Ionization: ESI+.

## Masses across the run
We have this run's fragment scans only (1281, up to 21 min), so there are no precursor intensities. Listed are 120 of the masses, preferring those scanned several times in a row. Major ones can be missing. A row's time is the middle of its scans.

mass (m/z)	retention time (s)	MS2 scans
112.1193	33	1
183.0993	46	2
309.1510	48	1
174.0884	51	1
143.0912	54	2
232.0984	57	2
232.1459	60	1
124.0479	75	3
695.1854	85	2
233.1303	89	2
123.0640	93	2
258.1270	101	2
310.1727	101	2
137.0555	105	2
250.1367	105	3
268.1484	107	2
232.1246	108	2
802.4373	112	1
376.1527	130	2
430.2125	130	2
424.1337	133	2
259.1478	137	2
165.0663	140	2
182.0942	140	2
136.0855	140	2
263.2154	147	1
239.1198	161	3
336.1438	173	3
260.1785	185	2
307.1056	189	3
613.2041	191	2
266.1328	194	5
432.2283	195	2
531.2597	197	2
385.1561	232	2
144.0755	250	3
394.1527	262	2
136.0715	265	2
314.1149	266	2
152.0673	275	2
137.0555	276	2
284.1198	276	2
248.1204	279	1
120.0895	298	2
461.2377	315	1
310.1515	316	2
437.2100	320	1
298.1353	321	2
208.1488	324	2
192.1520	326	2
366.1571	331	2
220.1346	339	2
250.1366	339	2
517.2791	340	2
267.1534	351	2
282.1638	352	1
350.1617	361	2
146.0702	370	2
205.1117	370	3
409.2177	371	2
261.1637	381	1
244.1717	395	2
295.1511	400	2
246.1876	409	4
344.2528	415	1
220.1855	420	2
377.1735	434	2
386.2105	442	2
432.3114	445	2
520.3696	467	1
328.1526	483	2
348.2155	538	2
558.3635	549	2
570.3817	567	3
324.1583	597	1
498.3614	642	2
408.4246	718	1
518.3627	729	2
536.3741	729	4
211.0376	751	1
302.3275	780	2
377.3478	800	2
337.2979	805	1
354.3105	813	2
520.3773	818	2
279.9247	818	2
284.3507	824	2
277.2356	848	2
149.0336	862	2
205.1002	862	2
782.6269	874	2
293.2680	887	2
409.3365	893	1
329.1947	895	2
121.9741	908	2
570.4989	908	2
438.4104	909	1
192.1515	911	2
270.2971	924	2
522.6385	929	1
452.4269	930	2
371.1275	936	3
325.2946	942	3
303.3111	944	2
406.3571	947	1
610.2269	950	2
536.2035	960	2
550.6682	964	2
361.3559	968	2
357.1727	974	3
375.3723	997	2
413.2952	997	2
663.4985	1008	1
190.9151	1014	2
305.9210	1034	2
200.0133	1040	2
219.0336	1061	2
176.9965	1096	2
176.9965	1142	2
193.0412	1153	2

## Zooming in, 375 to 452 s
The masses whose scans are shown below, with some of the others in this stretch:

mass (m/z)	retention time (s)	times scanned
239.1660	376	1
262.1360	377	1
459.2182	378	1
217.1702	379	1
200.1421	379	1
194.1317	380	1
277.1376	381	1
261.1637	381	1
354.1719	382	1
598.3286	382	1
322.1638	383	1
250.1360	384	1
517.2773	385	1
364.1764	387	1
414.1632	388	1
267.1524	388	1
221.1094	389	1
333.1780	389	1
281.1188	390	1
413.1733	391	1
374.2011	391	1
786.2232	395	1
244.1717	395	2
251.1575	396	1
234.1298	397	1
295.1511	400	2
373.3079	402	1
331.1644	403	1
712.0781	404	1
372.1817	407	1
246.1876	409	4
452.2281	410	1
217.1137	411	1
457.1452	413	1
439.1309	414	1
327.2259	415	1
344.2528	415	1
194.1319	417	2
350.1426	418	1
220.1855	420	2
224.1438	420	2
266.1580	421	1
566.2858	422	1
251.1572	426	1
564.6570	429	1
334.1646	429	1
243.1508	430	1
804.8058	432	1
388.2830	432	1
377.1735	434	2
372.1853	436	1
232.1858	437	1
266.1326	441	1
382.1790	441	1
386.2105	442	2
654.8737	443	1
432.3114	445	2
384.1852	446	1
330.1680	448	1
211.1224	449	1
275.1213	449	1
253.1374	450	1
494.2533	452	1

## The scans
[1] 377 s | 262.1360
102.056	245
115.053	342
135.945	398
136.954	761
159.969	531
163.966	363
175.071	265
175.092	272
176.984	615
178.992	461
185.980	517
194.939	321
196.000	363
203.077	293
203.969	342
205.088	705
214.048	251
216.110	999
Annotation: By mass alone: 102.056 C4H8NO2+. Formula: undetermined. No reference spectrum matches.

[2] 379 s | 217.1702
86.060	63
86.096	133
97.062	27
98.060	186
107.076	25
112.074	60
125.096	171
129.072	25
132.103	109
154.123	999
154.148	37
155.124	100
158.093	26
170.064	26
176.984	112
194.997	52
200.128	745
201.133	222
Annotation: By mass alone: 86.096 C5H12N+. Formula: undetermined. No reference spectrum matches.

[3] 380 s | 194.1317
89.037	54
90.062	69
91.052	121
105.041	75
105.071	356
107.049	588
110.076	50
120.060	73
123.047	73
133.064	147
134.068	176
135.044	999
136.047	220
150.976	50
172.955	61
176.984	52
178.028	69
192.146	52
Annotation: Ion formula probably C10H16N3O+. The call may need more than this one scan. Some main peaks are unassigned, so the spectrum may be mixed.

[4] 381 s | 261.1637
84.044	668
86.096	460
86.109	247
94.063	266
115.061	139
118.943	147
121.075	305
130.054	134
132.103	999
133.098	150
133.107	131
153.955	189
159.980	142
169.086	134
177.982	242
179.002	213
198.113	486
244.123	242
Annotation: Ion C15H21N2O2+, likely [M+H]+ of C15H20N2O2; structure open. A better scan would help confirm this. (p = 0.78).
Peak formulas, by exact mass: 133.098 = C5H13N2O2+; 132.103 = C6H14NO2+; 121.075 = C7H9N2+; 86.096 = C5H12N+; 84.044 = C4H6NO+

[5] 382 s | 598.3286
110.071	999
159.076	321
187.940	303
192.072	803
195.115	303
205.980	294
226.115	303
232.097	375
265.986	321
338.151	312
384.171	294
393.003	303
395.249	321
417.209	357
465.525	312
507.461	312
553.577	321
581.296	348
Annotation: Losses from the precursor: NH3 to 581.296, C8H13NO5 to 395.249. Formula: undetermined. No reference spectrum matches.

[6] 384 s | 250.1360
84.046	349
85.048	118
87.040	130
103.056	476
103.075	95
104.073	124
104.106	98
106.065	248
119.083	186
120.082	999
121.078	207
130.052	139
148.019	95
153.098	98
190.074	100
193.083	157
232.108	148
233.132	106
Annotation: Ion formula probably C16H16N3+. (p = 0.66).
Peak formulas, by exact mass: 121.078 = C7H9N2+; 120.082 = C8H10N+; 106.065 = C7H8N+; 103.056 = C8H7+

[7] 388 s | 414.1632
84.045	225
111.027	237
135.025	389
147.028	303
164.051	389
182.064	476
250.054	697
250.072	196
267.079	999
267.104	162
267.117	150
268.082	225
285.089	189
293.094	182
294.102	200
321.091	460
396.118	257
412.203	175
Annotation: Ranked ion formulas (unconfirmed): C19H28NO7S+, score 0.10. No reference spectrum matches.

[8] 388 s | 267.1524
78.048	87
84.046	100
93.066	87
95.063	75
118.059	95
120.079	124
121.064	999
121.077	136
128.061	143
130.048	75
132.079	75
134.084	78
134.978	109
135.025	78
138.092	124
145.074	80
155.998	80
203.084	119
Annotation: Ranked ion formulas (unconfirmed): C17H19N2O+, score 0.84. If right, neutral C17H18N2O, [M+H]+. Assuming C17H19N2O+: assigned ions: 203.084 C16H11+, 138.092 C8H12NO+, 132.079 C9H10N+, 121.077 C7H9N2+, 121.064 C8H9O+, 84.046 C4H6NO+. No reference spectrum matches.

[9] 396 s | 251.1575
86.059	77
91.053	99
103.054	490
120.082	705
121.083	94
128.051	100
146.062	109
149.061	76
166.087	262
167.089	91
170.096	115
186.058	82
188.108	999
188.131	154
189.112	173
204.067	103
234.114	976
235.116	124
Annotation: By mass alone: 86.059 C4H8NO+. Formula: undetermined. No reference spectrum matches.

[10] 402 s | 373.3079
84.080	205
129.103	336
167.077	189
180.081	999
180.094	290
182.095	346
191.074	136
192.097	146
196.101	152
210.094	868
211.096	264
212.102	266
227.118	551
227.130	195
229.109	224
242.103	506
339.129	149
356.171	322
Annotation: By mass alone: 84.080 C5H10N+. Commonly read as 84.080 (lysine or pipecolate immonium), though other structures fit. Formula: undetermined. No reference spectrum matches.

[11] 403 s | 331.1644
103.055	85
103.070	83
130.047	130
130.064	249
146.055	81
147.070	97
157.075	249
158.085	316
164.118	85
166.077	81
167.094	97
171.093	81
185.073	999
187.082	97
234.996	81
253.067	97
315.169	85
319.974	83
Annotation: Formula: undetermined. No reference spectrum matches.

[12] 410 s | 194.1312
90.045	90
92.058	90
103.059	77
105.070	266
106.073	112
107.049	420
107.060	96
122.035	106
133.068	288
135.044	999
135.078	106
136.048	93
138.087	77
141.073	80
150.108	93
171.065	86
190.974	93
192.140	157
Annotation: Ranked ion formulas (unconfirmed): C10H16N3O+, score 0.58. If right, neutral C10H15N3O, [M+H]+. Assuming C10H16N3O+: fragment formulas: 122.035 C5H4N3O+, 107.060 C6H7N2+, 107.049 C7H7O+, 105.070 C8H9+. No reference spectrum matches.

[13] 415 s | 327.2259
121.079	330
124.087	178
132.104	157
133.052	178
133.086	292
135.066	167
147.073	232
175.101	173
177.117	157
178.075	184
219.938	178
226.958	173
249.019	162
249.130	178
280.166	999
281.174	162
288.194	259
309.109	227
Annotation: Formula: undetermined. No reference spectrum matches.

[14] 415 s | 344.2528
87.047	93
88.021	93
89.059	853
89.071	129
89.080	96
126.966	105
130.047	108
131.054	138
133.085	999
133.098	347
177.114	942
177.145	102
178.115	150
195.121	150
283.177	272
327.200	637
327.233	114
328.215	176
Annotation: By mass alone: 89.071 C3H9N2O+, 89.059 C4H9O2+. Commonly read as 89.059 (polyethylene glycol unit), though other structures fit. Formula: undetermined. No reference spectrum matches.

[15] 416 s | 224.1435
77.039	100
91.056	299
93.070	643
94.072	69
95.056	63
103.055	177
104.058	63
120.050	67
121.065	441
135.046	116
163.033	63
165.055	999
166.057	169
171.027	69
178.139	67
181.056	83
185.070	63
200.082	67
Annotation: Ranked ion formulas (unconfirmed): C8H22N3O2S+, score 0.37. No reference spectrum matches.

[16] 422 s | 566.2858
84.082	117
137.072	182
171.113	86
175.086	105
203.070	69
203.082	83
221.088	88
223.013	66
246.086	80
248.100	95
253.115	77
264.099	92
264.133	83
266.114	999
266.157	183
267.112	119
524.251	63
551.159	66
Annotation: By mass alone: 84.082 C5H10N+. Formula: undetermined. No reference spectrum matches.

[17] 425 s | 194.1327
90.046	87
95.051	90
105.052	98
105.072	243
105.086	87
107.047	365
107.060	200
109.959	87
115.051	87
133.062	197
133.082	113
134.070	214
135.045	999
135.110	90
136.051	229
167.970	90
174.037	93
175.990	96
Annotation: Ion formula probably C10H16N3O+. The call may need more than this one scan.

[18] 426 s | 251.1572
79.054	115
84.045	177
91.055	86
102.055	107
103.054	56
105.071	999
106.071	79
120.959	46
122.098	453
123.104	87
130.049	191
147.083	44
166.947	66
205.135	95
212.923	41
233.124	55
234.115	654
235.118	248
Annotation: Ranked ion formulas (unconfirmed): C17H19N2+, score 0.93. If right, neutral C17H18N2, [M+H]+. Assuming C17H19N2+: assigned ions: 122.098 C8H12N+, 105.071 C8H9+, 103.054 C8H7+, 91.055 C7H7+, 79.054 C6H7+. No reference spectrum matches.

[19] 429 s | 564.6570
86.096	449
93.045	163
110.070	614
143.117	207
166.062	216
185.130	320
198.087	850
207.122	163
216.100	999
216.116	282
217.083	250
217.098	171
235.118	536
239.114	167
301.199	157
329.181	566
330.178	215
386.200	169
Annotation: By mass alone: 86.096 C5H12N+. Formula: undetermined. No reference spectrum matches.

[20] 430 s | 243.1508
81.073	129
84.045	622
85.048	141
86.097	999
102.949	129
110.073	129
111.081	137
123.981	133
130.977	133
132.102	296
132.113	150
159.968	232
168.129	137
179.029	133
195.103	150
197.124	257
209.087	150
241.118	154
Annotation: By mass alone: 86.097 C5H12N+. Commonly read as 86.097 (leucine or isoleucine immonium), though other structures fit. Ranked ion formulas (unconfirmed): C15H19N2O+, score 0.27. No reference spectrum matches.

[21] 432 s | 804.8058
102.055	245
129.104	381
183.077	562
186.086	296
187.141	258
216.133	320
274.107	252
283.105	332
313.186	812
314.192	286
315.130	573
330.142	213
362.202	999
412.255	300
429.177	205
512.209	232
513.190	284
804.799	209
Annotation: By mass alone: 129.104 C6H13N2O+, 102.055 C4H8NO2+. Formula: undetermined. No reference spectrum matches.

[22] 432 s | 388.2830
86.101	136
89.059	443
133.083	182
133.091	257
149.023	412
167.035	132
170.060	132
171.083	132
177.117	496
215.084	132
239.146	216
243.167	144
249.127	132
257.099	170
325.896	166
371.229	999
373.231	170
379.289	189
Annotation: By mass alone: 89.059 C4H9O2+. Commonly read as 89.059 (polyethylene glycol unit), though other structures fit. Formula: undetermined. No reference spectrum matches.

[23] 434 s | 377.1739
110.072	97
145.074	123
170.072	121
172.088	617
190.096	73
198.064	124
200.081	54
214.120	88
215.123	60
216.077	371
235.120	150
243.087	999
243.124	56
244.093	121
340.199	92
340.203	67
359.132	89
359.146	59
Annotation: Ranked ion formulas (unconfirmed): C19H25N2O6+, score 0.26. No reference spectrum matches.

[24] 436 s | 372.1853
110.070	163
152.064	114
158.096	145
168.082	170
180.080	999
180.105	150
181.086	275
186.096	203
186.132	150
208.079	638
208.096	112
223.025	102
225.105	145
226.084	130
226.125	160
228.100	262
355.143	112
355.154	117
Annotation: Ion formula probably C21H26NO5+. (p = 0.55).
Peak formulas, by exact mass: 355.154 = C21H23O5+ loss of NH3; 226.125 = C15H16NO+; 208.096 = C11H14NO3+; 181.086 = C10H13O3+; 180.080 = C13H10N+; 168.082 = C12H10N+; 158.096 = C11H12N+

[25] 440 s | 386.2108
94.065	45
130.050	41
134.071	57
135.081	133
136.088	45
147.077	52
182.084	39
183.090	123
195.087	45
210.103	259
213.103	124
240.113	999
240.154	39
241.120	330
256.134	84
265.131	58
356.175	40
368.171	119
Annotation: Ranked ion formulas (unconfirmed): C21H28N3O4+, score 0.37. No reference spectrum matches.

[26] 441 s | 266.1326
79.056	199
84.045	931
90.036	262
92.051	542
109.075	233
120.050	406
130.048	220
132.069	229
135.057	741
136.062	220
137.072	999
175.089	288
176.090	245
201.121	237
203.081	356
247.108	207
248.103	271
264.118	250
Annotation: By mass alone: 84.045 C4H6NO+. Commonly read as 84.045 (glutamate or glutamine fragment), though other structures fit. Formula: undetermined. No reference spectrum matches.

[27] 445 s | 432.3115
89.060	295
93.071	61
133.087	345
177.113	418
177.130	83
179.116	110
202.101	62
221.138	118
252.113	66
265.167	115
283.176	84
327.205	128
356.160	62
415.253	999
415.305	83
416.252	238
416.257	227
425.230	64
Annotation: By mass alone: 93.071 C7H9+, 89.060 C4H9O2+. Commonly read as 89.060 (polyethylene glycol unit), though other structures fit. Formula: undetermined. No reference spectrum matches.

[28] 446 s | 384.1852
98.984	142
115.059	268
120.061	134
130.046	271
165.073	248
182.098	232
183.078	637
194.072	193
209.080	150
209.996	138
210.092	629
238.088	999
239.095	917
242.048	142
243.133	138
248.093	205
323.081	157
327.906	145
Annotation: Ranked ion formulas (unconfirmed): C19H30NO5S+, score 0.11. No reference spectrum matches.

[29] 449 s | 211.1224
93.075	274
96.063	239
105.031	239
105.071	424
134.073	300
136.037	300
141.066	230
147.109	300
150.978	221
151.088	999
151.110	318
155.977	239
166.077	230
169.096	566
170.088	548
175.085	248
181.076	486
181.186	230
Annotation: Ion formula probably C9H15N4O2+. A better scan would help confirm this. Some main peaks are unassigned, so the spectrum may be mixed.

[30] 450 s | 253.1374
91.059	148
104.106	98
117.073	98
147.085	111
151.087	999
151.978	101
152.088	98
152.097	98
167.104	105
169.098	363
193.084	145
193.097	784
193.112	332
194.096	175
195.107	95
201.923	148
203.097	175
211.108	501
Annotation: Losses from the precursor: C2H4O2 to 193.112. By mass alone: 104.106 C5H14NO+. Formula: undetermined. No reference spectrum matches.

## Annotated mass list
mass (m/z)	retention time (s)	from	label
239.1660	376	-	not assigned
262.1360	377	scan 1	not assigned
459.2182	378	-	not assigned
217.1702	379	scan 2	not assigned
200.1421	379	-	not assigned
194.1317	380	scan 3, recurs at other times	tentatively C10H16N3O+ (the spectrum may be mixed) (perhaps background, or a peak's tail)
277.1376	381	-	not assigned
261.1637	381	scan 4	probably C15H20N2O2 [M+H]+
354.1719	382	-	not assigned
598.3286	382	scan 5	not assigned
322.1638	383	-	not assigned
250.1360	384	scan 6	tentatively C16H16N3+
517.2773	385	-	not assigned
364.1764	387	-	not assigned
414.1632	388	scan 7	not assigned
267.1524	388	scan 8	not assigned
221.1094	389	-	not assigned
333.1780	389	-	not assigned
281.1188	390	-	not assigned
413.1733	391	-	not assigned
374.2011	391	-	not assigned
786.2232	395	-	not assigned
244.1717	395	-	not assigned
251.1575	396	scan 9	not assigned
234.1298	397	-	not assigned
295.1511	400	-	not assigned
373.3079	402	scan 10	not assigned
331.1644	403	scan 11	not assigned
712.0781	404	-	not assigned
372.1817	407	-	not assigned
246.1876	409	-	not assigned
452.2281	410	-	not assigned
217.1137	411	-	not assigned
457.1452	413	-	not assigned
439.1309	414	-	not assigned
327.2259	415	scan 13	not assigned
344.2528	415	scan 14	not assigned
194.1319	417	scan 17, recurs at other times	tentatively C10H16N3O+ (perhaps background, or a peak's tail)
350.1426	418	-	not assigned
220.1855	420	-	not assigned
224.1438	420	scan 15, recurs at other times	not assigned (perhaps background, or a peak's tail)
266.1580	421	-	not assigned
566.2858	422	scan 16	not assigned
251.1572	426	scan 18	not assigned
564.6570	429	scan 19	not assigned
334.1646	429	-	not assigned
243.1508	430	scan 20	not assigned
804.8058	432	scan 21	not assigned
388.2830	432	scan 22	not assigned
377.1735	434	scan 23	not assigned
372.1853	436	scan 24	tentatively C21H26NO5+
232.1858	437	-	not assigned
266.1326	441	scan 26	not assigned
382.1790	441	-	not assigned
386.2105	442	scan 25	not assigned
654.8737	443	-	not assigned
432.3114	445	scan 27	not assigned
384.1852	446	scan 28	not assigned
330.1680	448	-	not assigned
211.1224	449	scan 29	tentatively C9H15N4O2+ (the spectrum may be mixed)
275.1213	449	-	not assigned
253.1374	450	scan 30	not assigned
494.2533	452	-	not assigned